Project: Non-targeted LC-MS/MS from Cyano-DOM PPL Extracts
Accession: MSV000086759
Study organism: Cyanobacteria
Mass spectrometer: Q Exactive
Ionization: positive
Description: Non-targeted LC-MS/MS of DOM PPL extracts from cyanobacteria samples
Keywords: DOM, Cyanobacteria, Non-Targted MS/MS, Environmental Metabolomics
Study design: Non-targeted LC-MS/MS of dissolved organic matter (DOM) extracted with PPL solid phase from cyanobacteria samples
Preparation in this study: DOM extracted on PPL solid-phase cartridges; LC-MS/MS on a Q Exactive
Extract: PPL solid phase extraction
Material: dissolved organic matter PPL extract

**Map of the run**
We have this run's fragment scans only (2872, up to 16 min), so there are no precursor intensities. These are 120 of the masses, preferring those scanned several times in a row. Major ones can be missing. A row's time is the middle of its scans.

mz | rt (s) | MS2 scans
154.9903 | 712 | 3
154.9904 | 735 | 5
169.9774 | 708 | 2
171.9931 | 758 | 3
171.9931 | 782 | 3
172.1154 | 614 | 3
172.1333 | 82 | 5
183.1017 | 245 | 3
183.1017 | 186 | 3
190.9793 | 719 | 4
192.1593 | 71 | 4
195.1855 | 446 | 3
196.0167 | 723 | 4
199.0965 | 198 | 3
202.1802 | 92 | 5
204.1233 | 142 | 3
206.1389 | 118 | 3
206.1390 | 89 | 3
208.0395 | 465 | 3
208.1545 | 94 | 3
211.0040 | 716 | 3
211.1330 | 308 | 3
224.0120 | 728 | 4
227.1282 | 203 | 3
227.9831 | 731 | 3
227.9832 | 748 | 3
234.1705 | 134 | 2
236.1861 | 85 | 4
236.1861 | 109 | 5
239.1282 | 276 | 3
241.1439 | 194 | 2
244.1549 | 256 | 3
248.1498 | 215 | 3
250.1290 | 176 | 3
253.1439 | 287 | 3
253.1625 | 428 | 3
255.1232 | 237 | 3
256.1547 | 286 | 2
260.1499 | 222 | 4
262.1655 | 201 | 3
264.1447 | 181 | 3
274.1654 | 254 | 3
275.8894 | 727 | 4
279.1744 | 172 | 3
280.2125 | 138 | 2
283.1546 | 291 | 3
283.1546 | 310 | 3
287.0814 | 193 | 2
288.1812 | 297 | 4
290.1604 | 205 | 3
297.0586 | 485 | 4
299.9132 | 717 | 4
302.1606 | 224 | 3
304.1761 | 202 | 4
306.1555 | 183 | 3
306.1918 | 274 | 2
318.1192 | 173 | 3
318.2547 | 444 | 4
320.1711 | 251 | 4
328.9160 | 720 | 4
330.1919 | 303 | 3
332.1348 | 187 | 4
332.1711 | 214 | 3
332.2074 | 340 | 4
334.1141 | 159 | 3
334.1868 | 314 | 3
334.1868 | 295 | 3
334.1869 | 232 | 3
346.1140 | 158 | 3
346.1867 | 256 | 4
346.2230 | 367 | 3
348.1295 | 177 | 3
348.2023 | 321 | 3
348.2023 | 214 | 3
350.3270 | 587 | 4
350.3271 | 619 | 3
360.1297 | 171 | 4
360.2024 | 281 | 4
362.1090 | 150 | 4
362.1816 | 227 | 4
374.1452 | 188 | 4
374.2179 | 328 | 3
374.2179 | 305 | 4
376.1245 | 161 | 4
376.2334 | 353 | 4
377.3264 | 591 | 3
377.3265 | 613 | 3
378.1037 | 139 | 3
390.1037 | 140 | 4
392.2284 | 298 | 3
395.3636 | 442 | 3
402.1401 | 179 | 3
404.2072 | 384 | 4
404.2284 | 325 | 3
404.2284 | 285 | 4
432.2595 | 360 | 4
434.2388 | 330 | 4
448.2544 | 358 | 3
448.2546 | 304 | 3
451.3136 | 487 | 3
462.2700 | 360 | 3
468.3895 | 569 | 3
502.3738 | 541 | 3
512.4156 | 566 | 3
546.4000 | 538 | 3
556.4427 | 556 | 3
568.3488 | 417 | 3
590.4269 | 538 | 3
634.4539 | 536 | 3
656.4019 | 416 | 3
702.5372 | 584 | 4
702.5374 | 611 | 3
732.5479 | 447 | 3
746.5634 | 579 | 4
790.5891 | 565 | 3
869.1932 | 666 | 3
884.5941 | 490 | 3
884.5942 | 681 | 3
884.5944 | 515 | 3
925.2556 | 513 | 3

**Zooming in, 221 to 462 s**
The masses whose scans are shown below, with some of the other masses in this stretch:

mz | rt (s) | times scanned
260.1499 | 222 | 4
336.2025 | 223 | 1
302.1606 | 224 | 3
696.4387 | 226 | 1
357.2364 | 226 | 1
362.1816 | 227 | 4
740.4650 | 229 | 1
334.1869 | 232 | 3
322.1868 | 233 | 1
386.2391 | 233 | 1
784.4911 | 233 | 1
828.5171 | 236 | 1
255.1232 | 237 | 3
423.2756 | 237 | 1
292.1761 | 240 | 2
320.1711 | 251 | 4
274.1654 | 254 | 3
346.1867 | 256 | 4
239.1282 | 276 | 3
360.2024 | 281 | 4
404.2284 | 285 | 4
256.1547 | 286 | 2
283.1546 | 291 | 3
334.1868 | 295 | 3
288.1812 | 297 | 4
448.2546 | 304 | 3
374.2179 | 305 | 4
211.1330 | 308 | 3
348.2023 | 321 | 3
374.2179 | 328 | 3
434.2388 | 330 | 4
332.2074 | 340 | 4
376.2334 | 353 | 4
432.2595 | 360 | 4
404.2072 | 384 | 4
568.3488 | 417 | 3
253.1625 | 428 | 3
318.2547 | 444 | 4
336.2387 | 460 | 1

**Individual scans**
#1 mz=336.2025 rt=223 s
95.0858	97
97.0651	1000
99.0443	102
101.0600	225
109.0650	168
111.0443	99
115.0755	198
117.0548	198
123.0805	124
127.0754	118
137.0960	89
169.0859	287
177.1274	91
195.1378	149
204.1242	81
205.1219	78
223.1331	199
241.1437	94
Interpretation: Ion C15H30NO7+, likely [M+NH4]+ of C15H26O7; structure open. Estimated probability 0.81.
Fragment ions:
- 95.0858 C7H11+
- 97.0651 C6H9O+
- 99.0443 C5H7O2+
- 101.0600 C5H9O2+
- 109.0650 C7H9O+
- 111.0443 C6H7O2+
- 115.0755 C6H11O2+
- 117.0548 C5H9O3+
- 123.0805 C8H11O+
- 127.0754 C7H11O2+
- 137.0960 C9H13O+
- 169.0859 C9H13O3+
- 177.1274 C12H17O+
- 195.1378 C12H19O2+
- 204.1242 C9H18NO4+
- 205.1219 C13H17O2+
- 223.1331 C13H19O3+
- 241.1437 C13H21O4+

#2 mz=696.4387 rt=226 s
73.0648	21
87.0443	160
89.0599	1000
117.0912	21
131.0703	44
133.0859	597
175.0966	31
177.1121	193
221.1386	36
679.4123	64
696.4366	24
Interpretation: [M+NH4]+ of C30H62O16, probably HO-PEG15-OH, OCCOCCOCCOCCOCCOCCOCCOCCOCCOCCOCCOCCOCCOCCOCCO. Estimated probability 0.89.
Fragment ions:
- 87.0443 C4H7O2+
- 89.0599 C4H9O2+
- 131.0703 C6H11O3+
- 133.0859 C6H13O3+
- 177.1121 C8H17O4+
- 679.4123 C30H63O16+ (NH3 lost)
- 696.4366 C30H66NO16+ (precursor)
Chance of each structure for C30H62O16 [M+NH4]+:
- HO-PEG15-OH, OCCOCCOCCOCCOCCOCCOCCOCCOCCOCCOCCOCCOCCOCCOCCO (89%)
- not listed (11%)

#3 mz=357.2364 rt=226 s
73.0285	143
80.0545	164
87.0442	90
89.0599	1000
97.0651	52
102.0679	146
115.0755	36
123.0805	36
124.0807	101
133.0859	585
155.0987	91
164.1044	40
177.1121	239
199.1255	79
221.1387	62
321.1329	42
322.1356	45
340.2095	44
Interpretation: Small ions: 97.0651 C6H9O+, 89.0599 C4H9O2+, 87.0442 C4H7O2+, 73.0285 C3H5O2+. Possible markers: 89.0599 (polyethylene glycol unit).

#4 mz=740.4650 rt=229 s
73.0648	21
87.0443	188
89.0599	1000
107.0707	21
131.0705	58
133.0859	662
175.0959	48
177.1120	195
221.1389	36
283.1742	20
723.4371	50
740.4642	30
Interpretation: [M+NH4]+ of C32H66O17, probably HO-PEG16-OH, OCCOCCOCCOCCOCCOCCOCCOCCOCCOCCOCCOCCOCCOCCOCCOCCO. Estimated probability 0.83.
Fragment ions:
- 87.0443 C4H7O2+
- 89.0599 C4H9O2+
- 131.0705 C6H11O3+
- 133.0859 C6H13O3+
- 175.0959 C8H15O4+
- 177.1120 C8H17O4+
- 723.4371 C32H67O17+ (NH3 lost)
- 740.4642 C32H70NO17+ (precursor)
Chance of each structure for C32H66O17 [M+NH4]+:
- HO-PEG16-OH, OCCOCCOCCOCCOCCOCCOCCOCCOCCOCCOCCOCCOCCOCCOCCOCCO (83%)
- not listed (17%)

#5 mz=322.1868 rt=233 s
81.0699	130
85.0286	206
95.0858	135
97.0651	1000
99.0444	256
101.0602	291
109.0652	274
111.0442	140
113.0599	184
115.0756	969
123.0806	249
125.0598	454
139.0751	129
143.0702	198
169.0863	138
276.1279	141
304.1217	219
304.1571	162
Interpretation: Ion C14H28NO7+, likely [M+NH4]+ of C14H24O7; structure open. Estimated probability 0.85.
Fragment ions:
- 81.0699 C6H9+
- 85.0286 C4H5O2+
- 95.0858 C7H11+
- 97.0651 C6H9O+
- 99.0444 C5H7O2+
- 101.0602 C5H9O2+
- 109.0652 C7H9O+
- 111.0442 C6H7O2+
- 113.0599 C6H9O2+
- 115.0756 C6H11O2+
- 123.0806 C8H11O+
- 125.0598 C7H9O2+
- 139.0751 C8H11O2+
- 143.0702 C7H11O3+
- 169.0863 C9H13O3+

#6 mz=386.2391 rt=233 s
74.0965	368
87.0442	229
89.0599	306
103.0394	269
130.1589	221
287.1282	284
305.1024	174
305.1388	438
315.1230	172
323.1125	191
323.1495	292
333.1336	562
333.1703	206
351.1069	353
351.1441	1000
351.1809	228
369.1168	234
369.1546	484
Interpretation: Tentative composition C16H36NO9+. Much of the strong signal is not assigned to this ion.

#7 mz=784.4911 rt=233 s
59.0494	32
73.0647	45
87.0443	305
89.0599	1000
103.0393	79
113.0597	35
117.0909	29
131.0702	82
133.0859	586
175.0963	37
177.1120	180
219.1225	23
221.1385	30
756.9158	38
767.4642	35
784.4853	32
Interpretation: [M+NH4]+ of C34H70O18, probably HO-PEG17-OH, OCCOCCOCCOCCOCCOCCOCCOCCOCCOCCOCCOCCOCCOCCOCCOCCOCCO. Estimated probability 0.87.
Fragment ions:
- 73.0647 C4H9O+
- 87.0443 C4H7O2+
- 89.0599 C4H9O2+
- 103.0393 C4H7O3+
- 131.0702 C6H11O3+
- 133.0859 C6H13O3+
- 177.1120 C8H17O4+
- 784.4853 C34H74NO18+ (precursor)
Chance of each structure for C34H70O18 [M+NH4]+:
- HO-PEG17-OH, OCCOCCOCCOCCOCCOCCOCCOCCOCCOCCOCCOCCOCCOCCOCCOCCOCCO (87%)
- not listed (13%)

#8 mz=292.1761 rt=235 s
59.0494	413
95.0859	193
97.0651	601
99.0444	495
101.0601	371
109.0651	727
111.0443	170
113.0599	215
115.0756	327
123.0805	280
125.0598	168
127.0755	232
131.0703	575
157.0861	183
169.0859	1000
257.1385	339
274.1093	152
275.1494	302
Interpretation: Ion C13H26NO6+, likely [M+NH4]+ of C13H22O6; structure open. Estimated probability 0.77.
Fragment ions:
- 59.0494 C3H7O+
- 95.0859 C7H11+
- 97.0651 C6H9O+
- 99.0444 C5H7O2+
- 101.0601 C5H9O2+
- 109.0651 C7H9O+
- 111.0443 C6H7O2+
- 113.0599 C6H9O2+
- 115.0756 C6H11O2+
- 123.0805 C8H11O+
- 125.0598 C7H9O2+
- 127.0755 C7H11O2+
- 131.0703 C6H11O3+
- 157.0861 C8H13O3+
- 257.1385 C13H21O5+ (H2O + NH3 lost)
- 275.1494 C13H23O6+ (NH3 lost)

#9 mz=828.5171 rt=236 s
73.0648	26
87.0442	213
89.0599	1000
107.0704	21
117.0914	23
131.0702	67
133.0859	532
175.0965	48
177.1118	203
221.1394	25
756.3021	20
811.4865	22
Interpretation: [M+NH4]+ of C36H74O19; best candidate, uncertain: OCCOCCOCCOCCOCCOCCOCCOCCOCCOCCOCCOCCOCCOCCOCCOCCOCCOCCO. Estimated probability 0.70. Likely class: Organooxygen compounds.
Fragment ions:
- 87.0442 C4H7O2+
- 89.0599 C4H9O2+
- 131.0702 C6H11O3+
- 133.0859 C6H13O3+
- 175.0965 C8H15O4+
- 177.1118 C8H17O4+
Chance of each structure for C36H74O19 [M+NH4]+:
- OCCOCCOCCOCCOCCOCCOCCOCCOCCOCCOCCOCCOCCOCCOCCOCCOCCOCCO (70%)
- not listed (30%)

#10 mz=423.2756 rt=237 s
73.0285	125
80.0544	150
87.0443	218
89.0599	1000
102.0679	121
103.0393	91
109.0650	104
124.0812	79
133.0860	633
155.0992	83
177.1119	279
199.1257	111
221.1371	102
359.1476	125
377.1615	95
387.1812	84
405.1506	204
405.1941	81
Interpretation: Candidate ion formulas, none certain: C24H39O6+, score 0.45. Small ions: 109.0650 C7H9O+, 103.0393 C4H7O3+, 89.0599 C4H9O2+, 87.0443 C4H7O2+, 73.0285 C3H5O2+. Possible markers: 89.0599 (polyethylene glycol unit).

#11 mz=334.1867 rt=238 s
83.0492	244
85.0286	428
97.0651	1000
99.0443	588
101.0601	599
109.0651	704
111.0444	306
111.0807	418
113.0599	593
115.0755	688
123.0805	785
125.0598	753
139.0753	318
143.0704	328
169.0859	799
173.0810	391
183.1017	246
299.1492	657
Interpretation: Ion C15H28NO7+, likely [M+NH4]+ of C15H24O7; structure open. This scan alone may not settle the call. Estimated probability 0.85.
Fragment ions:
- 83.0492 C5H7O+
- 85.0286 C4H5O2+
- 97.0651 C6H9O+
- 99.0443 C5H7O2+
- 101.0601 C5H9O2+
- 109.0651 C7H9O+
- 111.0444 C6H7O2+
- 111.0807 C7H11O+
- 113.0599 C6H9O2+
- 115.0755 C6H11O2+
- 123.0805 C8H11O+
- 125.0598 C7H9O2+
- 139.0753 C8H11O2+
- 143.0704 C7H11O3+
- 169.0859 C9H13O3+
- 173.0810 C8H13O4+
- 183.1017 C10H15O3+
- 299.1492 C15H23O6+ (H2O + NH3 lost)

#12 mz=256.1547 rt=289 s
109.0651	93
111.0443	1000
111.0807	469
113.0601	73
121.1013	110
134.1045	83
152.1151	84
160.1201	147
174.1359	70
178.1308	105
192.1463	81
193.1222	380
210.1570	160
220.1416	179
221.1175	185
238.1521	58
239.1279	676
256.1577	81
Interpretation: Ion C13H22NO4+, likely [M+NH4]+ of C13H18O4; structure open. Estimated probability 0.87.
Fragment ions:
- 109.0651 C7H9O+
- 111.0443 C6H7O2+
- 111.0807 C7H11O+
- 113.0601 C6H9O2+
- 121.1013 C9H13+
- 193.1222 C12H17O2+ (CH5NO2 lost)
- 221.1175 C13H17O3+ (H2O + NH3 lost)
- 239.1279 C13H19O4+ (NH3 lost)

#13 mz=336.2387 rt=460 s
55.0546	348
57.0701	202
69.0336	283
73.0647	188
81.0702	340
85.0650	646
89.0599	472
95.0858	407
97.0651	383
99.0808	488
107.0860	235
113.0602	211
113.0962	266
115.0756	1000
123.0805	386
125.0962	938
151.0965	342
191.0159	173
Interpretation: Tentative composition C16H34NO6+. Estimated probability 0.59.
Fragment ions:
- 55.0546 C4H7+
- 57.0701 C4H9+
- 69.0336 C4H5O+
- 73.0647 C4H9O+
- 81.0702 C6H9+
- 85.0650 C5H9O+
- 89.0599 C4H9O2+
- 95.0858 C7H11+
- 97.0651 C6H9O+
- 99.0808 C6H11O+
- 107.0860 C8H11+
- 113.0602 C6H9O2+
- 113.0962 C7H13O+
- 115.0756 C6H11O2+
- 123.0805 C8H11O+
- 125.0962 C8H13O+
- 151.0965 C6H15O4+

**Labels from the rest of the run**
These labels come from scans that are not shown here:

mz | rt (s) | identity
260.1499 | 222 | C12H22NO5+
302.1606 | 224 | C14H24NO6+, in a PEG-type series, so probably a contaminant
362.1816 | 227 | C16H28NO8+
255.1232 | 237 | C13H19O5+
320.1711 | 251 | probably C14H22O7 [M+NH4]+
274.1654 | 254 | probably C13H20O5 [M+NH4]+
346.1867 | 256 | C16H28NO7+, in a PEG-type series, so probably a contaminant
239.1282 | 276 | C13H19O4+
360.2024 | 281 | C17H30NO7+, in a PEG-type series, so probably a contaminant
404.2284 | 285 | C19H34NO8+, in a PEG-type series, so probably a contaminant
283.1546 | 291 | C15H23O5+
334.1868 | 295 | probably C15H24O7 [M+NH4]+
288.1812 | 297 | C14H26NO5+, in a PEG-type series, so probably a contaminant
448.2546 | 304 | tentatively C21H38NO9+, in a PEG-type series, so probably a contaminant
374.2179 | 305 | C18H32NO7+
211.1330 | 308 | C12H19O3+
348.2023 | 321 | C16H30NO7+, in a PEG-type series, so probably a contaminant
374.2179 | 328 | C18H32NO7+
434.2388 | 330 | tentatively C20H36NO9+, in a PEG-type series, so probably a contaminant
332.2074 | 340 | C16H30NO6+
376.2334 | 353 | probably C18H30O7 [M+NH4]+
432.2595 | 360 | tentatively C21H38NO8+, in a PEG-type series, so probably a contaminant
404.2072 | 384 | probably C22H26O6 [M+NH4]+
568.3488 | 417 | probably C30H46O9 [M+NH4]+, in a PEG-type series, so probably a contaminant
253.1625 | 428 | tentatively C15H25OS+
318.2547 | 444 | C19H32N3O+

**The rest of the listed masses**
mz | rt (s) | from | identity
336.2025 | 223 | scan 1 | probably C15H26O7 [M+NH4]+, in a PEG-type series, so probably a contaminant
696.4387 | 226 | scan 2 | likely HO-PEG15-OH, C30H62O16 [M+NH4]+, usually a lab contaminant
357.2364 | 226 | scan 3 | unknown
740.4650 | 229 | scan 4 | likely HO-PEG16-OH, C32H66O17 [M+NH4]+, usually a lab contaminant
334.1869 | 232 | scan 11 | probably C15H24O7 [M+NH4]+
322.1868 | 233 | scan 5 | probably C14H24O7 [M+NH4]+
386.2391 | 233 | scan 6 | tentatively C16H36NO9+ (the spectrum may be mixed), in a PEG-type series, so probably a contaminant
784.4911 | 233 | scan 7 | likely HO-PEG17-OH, C34H70O18 [M+NH4]+, usually a lab contaminant
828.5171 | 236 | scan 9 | tentatively OCCOCCOCCOCCOCCOCCOCCOCCOCCOCCOCCOCCOCCOCCOCCOCCOCCOCCO, C36H74O19 [M+NH4]+, usually a lab contaminant
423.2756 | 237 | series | likely an ethoxylated polymer, in a series 44.026 Da apart in neutral mass
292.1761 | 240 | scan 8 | probably C13H22O6 [M+NH4]+, in a PEG-type series, so probably a contaminant
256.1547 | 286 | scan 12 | probably C13H18O4 [M+NH4]+, in a PEG-type series, so probably a contaminant
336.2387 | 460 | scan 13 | tentatively C16H34NO6+